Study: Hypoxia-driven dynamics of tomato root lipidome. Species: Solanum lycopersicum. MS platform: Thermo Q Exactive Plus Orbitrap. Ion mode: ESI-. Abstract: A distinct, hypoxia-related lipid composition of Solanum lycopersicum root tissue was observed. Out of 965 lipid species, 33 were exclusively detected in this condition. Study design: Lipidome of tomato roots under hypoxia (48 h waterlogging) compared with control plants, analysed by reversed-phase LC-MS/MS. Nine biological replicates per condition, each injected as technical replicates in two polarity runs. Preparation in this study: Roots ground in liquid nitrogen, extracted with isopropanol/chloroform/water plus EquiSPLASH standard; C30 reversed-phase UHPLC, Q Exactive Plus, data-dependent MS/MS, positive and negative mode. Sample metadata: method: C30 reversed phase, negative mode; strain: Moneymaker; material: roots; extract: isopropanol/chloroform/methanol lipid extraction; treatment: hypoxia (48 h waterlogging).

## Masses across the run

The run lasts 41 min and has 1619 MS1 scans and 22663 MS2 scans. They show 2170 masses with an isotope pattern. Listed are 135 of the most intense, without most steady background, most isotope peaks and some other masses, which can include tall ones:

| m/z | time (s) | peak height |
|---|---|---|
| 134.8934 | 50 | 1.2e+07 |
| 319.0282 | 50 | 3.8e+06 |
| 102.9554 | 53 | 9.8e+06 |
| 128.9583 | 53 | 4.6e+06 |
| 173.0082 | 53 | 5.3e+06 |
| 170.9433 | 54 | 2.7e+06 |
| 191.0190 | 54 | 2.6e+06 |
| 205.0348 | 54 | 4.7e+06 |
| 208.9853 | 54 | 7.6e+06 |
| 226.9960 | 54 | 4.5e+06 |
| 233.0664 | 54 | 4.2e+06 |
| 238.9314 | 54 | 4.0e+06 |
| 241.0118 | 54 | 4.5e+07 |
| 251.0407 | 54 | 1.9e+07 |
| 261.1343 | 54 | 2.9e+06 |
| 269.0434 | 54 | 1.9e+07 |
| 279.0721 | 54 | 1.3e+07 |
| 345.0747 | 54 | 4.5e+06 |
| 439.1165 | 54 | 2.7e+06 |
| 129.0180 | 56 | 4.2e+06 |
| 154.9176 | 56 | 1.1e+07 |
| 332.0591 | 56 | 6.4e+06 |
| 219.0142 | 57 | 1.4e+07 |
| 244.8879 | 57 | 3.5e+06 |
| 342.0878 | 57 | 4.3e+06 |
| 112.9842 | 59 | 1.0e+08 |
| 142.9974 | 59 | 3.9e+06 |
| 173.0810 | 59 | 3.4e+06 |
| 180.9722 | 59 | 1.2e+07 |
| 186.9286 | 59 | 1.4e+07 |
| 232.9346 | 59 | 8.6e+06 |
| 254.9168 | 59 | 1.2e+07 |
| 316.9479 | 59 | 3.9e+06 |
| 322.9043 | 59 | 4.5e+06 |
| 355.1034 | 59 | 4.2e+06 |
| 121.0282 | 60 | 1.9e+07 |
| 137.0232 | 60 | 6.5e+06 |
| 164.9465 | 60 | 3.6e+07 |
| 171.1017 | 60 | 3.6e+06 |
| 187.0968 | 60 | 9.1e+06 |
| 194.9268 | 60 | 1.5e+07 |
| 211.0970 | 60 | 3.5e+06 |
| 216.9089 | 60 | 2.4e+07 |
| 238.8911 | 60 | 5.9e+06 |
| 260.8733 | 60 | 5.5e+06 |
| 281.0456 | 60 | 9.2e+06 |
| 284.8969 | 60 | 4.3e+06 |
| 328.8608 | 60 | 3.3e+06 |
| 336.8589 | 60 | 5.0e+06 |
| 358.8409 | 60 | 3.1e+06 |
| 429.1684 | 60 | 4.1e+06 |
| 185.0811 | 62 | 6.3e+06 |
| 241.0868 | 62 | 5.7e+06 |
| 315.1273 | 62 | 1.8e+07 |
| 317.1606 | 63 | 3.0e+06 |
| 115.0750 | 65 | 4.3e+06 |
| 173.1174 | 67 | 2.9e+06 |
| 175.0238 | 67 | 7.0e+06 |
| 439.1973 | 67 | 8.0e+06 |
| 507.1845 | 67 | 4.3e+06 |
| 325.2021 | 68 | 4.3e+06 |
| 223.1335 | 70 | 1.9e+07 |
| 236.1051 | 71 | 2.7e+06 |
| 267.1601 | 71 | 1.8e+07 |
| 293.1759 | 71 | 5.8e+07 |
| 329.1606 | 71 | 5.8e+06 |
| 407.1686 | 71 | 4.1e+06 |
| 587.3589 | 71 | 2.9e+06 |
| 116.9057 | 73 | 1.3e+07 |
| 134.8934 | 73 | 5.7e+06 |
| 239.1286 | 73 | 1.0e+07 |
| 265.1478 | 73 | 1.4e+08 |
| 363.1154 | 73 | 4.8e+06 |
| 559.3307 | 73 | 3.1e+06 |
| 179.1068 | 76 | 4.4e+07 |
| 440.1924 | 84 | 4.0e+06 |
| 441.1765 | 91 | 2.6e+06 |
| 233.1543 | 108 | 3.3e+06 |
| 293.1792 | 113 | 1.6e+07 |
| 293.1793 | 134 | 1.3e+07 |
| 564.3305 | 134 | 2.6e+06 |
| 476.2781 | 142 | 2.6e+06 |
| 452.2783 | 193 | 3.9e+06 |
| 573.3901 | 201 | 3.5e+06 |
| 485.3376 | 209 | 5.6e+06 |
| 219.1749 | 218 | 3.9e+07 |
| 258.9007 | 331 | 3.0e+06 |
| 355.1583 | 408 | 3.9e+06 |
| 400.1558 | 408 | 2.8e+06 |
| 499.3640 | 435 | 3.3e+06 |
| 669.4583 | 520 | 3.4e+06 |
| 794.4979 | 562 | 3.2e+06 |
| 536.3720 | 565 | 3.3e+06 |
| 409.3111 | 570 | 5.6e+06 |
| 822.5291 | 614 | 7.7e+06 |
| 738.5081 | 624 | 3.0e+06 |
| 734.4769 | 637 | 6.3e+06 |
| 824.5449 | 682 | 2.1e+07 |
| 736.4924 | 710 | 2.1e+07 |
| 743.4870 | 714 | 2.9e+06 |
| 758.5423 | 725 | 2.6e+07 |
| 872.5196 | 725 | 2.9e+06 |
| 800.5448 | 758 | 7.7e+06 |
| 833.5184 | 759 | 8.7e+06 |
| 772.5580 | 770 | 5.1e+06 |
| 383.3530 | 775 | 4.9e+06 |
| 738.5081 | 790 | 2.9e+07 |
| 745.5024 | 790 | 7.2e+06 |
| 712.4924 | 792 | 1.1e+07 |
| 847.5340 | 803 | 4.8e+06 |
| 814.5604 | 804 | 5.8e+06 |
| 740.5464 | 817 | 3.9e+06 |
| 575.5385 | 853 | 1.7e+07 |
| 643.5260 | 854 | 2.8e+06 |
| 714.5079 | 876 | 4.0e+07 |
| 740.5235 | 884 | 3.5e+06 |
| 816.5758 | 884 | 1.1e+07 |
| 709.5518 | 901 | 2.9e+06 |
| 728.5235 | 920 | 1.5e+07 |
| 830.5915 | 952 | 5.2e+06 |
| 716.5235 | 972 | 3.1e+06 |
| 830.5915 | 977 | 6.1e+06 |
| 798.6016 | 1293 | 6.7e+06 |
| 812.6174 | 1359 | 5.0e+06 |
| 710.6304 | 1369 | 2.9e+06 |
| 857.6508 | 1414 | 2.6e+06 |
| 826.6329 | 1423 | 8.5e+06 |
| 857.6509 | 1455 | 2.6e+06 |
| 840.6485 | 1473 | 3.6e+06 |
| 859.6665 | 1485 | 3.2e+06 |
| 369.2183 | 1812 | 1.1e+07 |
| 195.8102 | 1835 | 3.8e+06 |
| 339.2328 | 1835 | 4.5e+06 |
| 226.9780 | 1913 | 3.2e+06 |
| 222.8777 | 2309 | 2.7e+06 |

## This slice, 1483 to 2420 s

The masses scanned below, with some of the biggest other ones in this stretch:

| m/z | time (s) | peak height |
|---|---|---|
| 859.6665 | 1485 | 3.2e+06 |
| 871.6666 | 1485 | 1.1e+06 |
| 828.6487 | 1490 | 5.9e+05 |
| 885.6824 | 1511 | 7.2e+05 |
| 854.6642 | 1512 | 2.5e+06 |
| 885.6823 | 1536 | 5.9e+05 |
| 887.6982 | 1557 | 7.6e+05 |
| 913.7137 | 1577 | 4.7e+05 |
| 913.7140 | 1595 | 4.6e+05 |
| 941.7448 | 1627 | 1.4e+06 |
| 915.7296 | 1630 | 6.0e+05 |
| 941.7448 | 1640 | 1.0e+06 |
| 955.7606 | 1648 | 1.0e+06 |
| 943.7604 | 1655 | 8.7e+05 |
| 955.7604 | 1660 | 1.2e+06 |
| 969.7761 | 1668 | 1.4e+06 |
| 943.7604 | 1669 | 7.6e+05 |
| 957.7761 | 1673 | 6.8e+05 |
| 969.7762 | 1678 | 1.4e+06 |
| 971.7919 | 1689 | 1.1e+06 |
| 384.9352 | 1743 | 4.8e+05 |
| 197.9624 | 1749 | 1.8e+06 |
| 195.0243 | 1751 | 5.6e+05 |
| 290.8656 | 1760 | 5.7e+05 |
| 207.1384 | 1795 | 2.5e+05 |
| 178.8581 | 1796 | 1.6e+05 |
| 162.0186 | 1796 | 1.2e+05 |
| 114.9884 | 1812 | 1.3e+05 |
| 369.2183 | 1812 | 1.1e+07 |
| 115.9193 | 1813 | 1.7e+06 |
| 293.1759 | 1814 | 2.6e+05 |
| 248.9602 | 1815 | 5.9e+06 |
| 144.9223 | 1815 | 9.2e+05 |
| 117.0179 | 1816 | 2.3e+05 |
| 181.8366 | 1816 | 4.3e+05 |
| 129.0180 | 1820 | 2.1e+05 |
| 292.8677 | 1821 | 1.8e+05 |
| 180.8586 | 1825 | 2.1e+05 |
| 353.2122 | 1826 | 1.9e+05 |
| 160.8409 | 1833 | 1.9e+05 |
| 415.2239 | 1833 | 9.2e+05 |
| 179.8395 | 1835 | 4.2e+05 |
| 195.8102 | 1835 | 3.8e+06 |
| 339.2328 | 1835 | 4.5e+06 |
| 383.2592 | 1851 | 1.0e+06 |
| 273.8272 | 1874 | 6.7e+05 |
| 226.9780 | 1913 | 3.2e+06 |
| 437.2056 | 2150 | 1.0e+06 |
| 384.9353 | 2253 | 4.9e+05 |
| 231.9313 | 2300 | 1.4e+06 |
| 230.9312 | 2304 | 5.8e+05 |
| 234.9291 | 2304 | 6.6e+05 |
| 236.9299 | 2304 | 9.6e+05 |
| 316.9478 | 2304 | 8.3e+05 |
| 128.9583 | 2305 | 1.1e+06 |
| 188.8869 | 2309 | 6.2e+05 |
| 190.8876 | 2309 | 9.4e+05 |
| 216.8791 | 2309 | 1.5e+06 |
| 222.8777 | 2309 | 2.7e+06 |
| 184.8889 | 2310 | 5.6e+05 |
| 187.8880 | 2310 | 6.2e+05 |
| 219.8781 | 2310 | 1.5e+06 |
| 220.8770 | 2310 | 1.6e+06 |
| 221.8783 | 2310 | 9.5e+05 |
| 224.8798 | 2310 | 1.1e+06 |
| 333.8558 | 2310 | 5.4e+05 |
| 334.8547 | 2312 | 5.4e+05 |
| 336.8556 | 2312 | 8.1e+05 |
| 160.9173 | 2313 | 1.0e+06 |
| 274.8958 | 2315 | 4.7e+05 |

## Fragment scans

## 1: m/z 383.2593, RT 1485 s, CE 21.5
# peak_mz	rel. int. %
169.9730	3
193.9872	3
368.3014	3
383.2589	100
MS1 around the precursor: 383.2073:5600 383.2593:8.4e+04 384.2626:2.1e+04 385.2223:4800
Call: Ion formula probably C25H35O3-.

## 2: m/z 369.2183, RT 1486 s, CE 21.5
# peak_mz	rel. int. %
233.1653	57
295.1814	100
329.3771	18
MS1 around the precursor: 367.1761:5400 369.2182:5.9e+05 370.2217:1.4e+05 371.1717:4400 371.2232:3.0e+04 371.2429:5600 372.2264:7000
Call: Ion formula probably C22H29N2O3-. Confidence 0.79.
Fragment ions:
  233.1653 C14H21N2O-
  295.1814 C19H23N2O- (loss of C3H6O2)

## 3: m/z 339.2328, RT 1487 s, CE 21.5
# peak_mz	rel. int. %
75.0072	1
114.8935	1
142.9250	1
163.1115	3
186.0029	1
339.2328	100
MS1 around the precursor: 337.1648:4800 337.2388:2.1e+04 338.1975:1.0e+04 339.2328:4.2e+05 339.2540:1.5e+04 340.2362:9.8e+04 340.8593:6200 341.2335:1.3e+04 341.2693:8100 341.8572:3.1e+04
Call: Ion formula probably C23H31O2-.

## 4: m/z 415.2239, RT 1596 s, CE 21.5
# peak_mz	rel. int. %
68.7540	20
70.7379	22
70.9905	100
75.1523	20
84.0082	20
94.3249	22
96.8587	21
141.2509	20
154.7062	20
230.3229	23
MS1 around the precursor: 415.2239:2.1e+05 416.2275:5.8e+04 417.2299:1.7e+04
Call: Ion formula probably C23H31N2O5-. Another ion of the same compound would help confirm this. Some main peaks are unassigned, so the spectrum may be mixed.

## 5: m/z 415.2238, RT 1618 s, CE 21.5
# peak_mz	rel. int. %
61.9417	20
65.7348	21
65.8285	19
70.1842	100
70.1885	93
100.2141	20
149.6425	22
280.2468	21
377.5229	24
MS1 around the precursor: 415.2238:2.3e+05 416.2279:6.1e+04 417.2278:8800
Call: Ion formula probably C23H31N2O5-. Another ion of the same compound would help confirm this. Some main peaks are unassigned, so the spectrum may be mixed.

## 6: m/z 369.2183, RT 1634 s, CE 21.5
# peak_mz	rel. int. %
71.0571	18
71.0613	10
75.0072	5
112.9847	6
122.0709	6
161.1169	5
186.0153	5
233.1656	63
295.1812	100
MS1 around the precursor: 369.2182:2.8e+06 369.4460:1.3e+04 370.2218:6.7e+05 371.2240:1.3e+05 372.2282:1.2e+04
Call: Ion formula probably C22H29N2O3-. A better scan would help confirm this. Confidence 0.82.
Fragment ions:
  71.0613 C3H7N2-
  233.1656 C14H21N2O-
  295.1812 C19H23N2O- (loss of C3H6O2)

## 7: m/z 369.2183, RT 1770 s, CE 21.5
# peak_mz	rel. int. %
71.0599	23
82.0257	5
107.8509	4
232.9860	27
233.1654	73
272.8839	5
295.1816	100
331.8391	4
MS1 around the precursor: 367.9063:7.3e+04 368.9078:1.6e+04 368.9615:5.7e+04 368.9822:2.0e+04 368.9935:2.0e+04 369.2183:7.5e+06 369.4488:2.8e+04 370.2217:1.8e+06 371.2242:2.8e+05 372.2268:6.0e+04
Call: Tentative formulas, best first: C22H29N2O3-, score 0.80. The first would be C22H30N2O3 as [M-H]-. If C22H29N2O3-: assigned product ions: 295.1816 C19H23N2O-, 233.1654 C14H21N2O-. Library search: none.

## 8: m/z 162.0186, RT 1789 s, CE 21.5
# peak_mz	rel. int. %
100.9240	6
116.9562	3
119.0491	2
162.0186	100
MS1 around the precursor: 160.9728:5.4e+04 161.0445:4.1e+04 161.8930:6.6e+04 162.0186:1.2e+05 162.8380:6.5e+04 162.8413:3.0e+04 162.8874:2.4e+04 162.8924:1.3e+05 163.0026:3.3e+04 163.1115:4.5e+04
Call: Reads as inorganic or metal-containing ion. A better scan would help confirm this. Confidence 0.78.

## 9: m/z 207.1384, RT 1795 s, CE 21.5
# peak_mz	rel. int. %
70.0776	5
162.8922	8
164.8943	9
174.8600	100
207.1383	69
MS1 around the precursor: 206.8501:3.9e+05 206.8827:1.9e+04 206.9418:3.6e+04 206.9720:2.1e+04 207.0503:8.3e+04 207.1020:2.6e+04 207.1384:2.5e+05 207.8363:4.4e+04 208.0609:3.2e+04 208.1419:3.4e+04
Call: Reads as inorganic or metal-containing ion. Confidence 0.80. The spectrum may be mixed.

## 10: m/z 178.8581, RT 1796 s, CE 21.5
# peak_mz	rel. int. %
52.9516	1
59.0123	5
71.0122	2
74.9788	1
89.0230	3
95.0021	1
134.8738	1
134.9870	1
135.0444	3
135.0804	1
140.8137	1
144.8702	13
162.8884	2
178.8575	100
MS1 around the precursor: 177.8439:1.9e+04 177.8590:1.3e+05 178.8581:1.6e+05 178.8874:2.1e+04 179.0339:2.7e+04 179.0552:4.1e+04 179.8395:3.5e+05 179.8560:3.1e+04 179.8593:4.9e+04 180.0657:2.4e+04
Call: Reads as inorganic or metal-containing ion. A better scan would help confirm this. Confidence 0.78.

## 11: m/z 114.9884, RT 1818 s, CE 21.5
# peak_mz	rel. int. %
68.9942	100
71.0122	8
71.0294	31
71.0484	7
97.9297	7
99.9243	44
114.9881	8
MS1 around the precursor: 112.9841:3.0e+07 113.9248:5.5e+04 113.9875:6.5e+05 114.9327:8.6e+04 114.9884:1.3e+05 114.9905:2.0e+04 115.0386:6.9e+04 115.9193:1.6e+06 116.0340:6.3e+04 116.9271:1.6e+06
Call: Reads as inorganic or metal-containing ion. A better scan would help confirm this. Confidence 0.78. The spectrum may be mixed.

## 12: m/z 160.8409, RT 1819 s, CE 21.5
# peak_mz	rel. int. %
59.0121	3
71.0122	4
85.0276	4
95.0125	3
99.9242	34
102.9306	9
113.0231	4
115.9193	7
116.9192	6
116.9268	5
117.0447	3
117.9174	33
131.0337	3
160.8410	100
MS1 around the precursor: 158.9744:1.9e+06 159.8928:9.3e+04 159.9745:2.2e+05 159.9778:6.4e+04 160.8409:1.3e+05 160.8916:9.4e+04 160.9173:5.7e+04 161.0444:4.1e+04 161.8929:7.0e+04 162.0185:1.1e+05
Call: Reads as inorganic or metal-containing ion. Confidence 0.80. The spectrum may be mixed.

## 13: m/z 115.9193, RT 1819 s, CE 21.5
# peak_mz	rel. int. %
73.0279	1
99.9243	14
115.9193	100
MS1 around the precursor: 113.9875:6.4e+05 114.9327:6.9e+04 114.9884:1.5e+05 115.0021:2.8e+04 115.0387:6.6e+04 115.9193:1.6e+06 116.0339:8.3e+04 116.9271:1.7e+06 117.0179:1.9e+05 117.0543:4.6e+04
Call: Reads as inorganic or metal-containing ion. A better scan would help confirm this. Confidence 0.78.

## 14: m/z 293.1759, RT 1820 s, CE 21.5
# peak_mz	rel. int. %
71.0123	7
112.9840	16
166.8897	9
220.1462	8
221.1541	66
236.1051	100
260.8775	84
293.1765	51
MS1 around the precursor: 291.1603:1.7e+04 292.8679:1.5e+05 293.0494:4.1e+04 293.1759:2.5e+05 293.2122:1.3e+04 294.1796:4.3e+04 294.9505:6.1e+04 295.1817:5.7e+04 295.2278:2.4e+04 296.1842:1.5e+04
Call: Likely formula C17H26O4 ([M-H]-, ion C17H25O4-). A better scan would help confirm this. Confidence 0.86.
Fragment ions:
  221.1541 C14H21O2- (loss of C3H4O2)
  236.1051 C13H16O4-•
  293.1765 C17H25O4- (precursor)

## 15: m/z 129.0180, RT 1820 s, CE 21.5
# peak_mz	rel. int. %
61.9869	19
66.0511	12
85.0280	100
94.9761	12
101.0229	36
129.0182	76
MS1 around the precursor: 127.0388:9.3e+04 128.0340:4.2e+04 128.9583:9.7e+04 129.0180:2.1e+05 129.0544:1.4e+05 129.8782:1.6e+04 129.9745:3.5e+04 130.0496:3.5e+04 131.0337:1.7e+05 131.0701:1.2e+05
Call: Reads as inorganic or metal-containing ion. A better scan would help confirm this. Confidence 0.78. The spectrum may be mixed.

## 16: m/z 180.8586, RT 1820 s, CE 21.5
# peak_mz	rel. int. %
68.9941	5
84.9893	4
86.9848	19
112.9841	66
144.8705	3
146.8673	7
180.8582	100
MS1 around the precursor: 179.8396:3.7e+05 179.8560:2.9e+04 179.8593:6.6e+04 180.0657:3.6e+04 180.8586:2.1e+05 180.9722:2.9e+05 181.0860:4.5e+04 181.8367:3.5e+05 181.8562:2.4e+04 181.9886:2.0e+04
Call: Reads as inorganic or metal-containing ion. Confidence 0.80. The spectrum may be mixed.

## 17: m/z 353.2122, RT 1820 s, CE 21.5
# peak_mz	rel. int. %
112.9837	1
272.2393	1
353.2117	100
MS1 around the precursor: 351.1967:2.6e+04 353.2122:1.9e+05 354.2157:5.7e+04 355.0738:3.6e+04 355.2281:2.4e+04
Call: Ion formula probably C23H29O3-. A better scan would help confirm this.

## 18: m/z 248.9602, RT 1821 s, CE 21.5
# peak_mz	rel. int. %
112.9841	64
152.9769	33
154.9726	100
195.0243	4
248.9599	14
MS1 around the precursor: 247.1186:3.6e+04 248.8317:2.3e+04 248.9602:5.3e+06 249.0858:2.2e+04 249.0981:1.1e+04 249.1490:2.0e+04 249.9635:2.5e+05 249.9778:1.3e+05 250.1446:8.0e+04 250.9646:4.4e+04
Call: Reads as inorganic or metal-containing ion. Confidence 0.80.

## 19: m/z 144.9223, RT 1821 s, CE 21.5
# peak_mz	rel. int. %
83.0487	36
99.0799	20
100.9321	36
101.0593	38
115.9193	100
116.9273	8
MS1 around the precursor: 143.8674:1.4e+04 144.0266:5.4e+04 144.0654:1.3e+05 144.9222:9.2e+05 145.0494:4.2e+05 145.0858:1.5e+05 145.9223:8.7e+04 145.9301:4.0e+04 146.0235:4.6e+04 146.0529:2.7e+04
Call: Reads as inorganic or metal-containing ion. Confidence 0.80.

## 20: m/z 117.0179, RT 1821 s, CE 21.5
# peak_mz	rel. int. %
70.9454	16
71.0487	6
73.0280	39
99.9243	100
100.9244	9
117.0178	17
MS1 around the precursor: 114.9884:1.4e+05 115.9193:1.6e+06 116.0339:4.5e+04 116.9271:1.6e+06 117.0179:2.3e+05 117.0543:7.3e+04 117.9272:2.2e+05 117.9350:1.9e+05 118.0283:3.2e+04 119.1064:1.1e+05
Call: Reads as inorganic or metal-containing ion. Confidence 0.80. The spectrum may be mixed.

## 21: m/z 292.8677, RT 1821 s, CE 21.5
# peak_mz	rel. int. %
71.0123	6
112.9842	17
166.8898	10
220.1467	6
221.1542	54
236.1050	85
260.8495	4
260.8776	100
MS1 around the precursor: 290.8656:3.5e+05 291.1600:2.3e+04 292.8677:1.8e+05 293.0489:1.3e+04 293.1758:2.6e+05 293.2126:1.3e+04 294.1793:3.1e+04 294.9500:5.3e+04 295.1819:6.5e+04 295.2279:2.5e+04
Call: Reads as inorganic or metal-containing ion. A better scan would help confirm this. Confidence 0.78. The spectrum may be mixed.

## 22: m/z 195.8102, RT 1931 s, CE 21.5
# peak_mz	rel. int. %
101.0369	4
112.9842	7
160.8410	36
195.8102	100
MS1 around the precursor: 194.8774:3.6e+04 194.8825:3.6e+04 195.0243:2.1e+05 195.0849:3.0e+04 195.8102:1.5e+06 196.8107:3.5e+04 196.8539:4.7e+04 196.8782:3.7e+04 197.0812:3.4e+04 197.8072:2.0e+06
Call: Reads as inorganic or metal-containing ion. Confidence 0.80.

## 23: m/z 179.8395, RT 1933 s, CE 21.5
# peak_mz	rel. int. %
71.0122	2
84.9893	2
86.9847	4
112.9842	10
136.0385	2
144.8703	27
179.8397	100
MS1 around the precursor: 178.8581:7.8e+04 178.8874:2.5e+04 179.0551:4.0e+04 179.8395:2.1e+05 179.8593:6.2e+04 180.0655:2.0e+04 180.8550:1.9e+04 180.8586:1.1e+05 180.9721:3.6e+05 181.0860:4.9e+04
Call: Reads as inorganic or metal-containing ion. Confidence 0.80.

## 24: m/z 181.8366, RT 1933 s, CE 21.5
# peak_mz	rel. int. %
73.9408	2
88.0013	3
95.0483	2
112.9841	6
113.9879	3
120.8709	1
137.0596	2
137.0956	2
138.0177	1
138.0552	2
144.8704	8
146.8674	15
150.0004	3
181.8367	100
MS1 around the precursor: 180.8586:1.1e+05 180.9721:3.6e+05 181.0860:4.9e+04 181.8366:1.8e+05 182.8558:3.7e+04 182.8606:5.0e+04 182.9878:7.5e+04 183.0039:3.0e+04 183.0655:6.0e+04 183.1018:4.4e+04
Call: Reads as inorganic or metal-containing ion. Confidence 0.80.

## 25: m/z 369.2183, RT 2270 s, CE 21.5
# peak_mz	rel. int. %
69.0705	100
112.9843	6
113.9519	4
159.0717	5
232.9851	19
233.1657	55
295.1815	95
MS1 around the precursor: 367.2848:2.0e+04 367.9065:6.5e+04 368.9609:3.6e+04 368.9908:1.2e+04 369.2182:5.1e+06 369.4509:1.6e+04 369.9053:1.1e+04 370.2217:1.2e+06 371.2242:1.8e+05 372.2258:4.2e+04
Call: Level 4: C22H29N2O3-.
Fragment ions:
  69.0705 C5H9-
  233.1657 C14H21N2O-
  295.1815 C19H23N2O- (loss of C3H6O2)

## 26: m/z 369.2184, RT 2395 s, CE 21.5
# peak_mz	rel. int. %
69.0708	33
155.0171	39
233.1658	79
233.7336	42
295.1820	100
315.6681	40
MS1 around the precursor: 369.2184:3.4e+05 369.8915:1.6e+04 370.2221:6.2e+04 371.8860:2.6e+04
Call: Ion formula probably C22H29N2O3-. A better scan would help confirm this. Confidence 0.69.
Fragment ions:
  69.0708 C5H9-
  233.1658 C14H21N2O-
  295.1820 C19H23N2O- (loss of C3H6O2)

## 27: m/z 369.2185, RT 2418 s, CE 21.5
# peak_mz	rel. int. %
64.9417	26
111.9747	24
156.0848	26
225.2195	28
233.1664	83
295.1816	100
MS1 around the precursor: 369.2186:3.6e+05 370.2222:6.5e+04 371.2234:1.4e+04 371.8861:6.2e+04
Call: Ion formula probably C22H29N2O3-. A better scan would help confirm this. Confidence 0.81.
Fragment ions:
  233.1664 C14H21N2O-
  295.1816 C19H23N2O- (loss of C3H6O2)

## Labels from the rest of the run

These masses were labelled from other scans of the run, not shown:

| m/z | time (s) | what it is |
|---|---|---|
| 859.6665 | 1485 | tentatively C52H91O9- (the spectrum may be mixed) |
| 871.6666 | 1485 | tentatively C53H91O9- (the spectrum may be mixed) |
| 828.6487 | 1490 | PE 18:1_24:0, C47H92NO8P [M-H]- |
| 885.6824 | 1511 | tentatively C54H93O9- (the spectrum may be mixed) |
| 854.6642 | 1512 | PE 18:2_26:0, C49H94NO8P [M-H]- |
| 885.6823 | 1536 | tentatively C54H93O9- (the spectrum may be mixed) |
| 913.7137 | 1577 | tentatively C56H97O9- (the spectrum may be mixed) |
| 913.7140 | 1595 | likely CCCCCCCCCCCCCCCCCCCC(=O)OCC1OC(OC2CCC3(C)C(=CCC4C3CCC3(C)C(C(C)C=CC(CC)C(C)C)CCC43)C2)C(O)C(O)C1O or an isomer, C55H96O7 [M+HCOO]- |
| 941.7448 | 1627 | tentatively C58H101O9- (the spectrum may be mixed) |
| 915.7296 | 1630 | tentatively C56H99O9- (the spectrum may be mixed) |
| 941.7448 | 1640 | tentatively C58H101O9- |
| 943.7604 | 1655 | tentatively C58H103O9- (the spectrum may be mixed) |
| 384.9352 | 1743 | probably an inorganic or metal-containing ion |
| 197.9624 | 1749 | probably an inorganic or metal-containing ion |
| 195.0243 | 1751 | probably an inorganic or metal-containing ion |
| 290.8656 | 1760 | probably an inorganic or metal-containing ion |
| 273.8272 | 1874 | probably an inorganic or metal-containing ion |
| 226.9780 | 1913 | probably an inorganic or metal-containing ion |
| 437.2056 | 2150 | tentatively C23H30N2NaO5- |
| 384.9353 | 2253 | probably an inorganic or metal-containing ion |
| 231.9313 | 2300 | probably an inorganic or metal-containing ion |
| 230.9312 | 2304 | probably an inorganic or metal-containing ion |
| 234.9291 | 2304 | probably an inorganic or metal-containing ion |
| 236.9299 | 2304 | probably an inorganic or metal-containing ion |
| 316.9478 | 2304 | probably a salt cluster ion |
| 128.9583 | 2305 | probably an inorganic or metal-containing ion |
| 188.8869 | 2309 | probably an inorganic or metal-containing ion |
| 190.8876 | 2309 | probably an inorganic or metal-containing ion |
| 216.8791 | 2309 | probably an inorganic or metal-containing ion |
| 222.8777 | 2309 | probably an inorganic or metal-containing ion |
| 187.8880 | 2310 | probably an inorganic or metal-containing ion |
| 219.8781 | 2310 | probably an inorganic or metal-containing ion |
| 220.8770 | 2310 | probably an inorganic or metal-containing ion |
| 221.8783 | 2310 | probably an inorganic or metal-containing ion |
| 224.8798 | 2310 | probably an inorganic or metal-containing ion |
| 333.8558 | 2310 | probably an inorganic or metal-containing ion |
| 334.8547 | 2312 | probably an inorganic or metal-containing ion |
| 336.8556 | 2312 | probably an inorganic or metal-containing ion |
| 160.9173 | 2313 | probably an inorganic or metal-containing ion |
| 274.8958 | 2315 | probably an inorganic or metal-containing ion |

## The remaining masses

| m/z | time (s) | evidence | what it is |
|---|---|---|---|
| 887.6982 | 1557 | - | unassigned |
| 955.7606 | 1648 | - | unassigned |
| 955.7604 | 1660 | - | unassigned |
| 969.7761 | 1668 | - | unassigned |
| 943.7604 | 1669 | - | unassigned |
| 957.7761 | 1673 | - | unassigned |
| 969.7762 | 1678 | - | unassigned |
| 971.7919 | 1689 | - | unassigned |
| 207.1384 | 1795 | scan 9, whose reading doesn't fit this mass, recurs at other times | unassigned (perhaps background, or a peak's tail) |
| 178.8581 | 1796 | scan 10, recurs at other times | probably an inorganic or metal-containing ion (perhaps background, or a peak's tail) |
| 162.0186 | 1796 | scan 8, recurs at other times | probably an inorganic or metal-containing ion (perhaps background, or a peak's tail) |
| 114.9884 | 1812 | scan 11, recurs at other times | probably an inorganic or metal-containing ion (perhaps background, or a peak's tail) |
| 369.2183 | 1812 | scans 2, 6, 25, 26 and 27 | tentatively C22H29N2O3- |
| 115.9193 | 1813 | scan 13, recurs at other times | probably an inorganic or metal-containing ion (perhaps background, or a peak's tail) |
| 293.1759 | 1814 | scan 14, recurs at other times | probably C17H26O4 [M-H]- (perhaps background, or a peak's tail) |
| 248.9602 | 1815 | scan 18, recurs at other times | probably an inorganic or metal-containing ion (perhaps background, or a peak's tail) |
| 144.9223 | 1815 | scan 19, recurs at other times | probably an inorganic or metal-containing ion (perhaps background, or a peak's tail) |
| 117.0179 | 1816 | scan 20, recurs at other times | probably an inorganic or metal-containing ion (perhaps background, or a peak's tail) |
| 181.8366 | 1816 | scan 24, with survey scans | probably an isotope peak of 179.8395 |
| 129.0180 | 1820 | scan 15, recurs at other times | probably an inorganic or metal-containing ion (perhaps background, or a peak's tail) |
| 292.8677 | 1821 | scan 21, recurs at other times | probably an inorganic or metal-containing ion (perhaps background, or a peak's tail) |
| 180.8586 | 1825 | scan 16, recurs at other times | probably an inorganic or metal-containing ion (perhaps background, or a peak's tail) |
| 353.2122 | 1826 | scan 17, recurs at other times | tentatively C23H29O3- (perhaps background, or a peak's tail) |
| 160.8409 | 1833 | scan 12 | probably an inorganic or metal-containing ion |
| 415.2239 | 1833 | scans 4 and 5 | tentatively C23H31N2O5- (the spectrum may be mixed) |
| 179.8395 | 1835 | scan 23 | probably an inorganic or metal-containing ion |
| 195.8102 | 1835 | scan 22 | probably an inorganic or metal-containing ion |
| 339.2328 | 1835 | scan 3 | tentatively C23H31O2- |
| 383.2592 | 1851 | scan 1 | tentatively C25H35O3- |
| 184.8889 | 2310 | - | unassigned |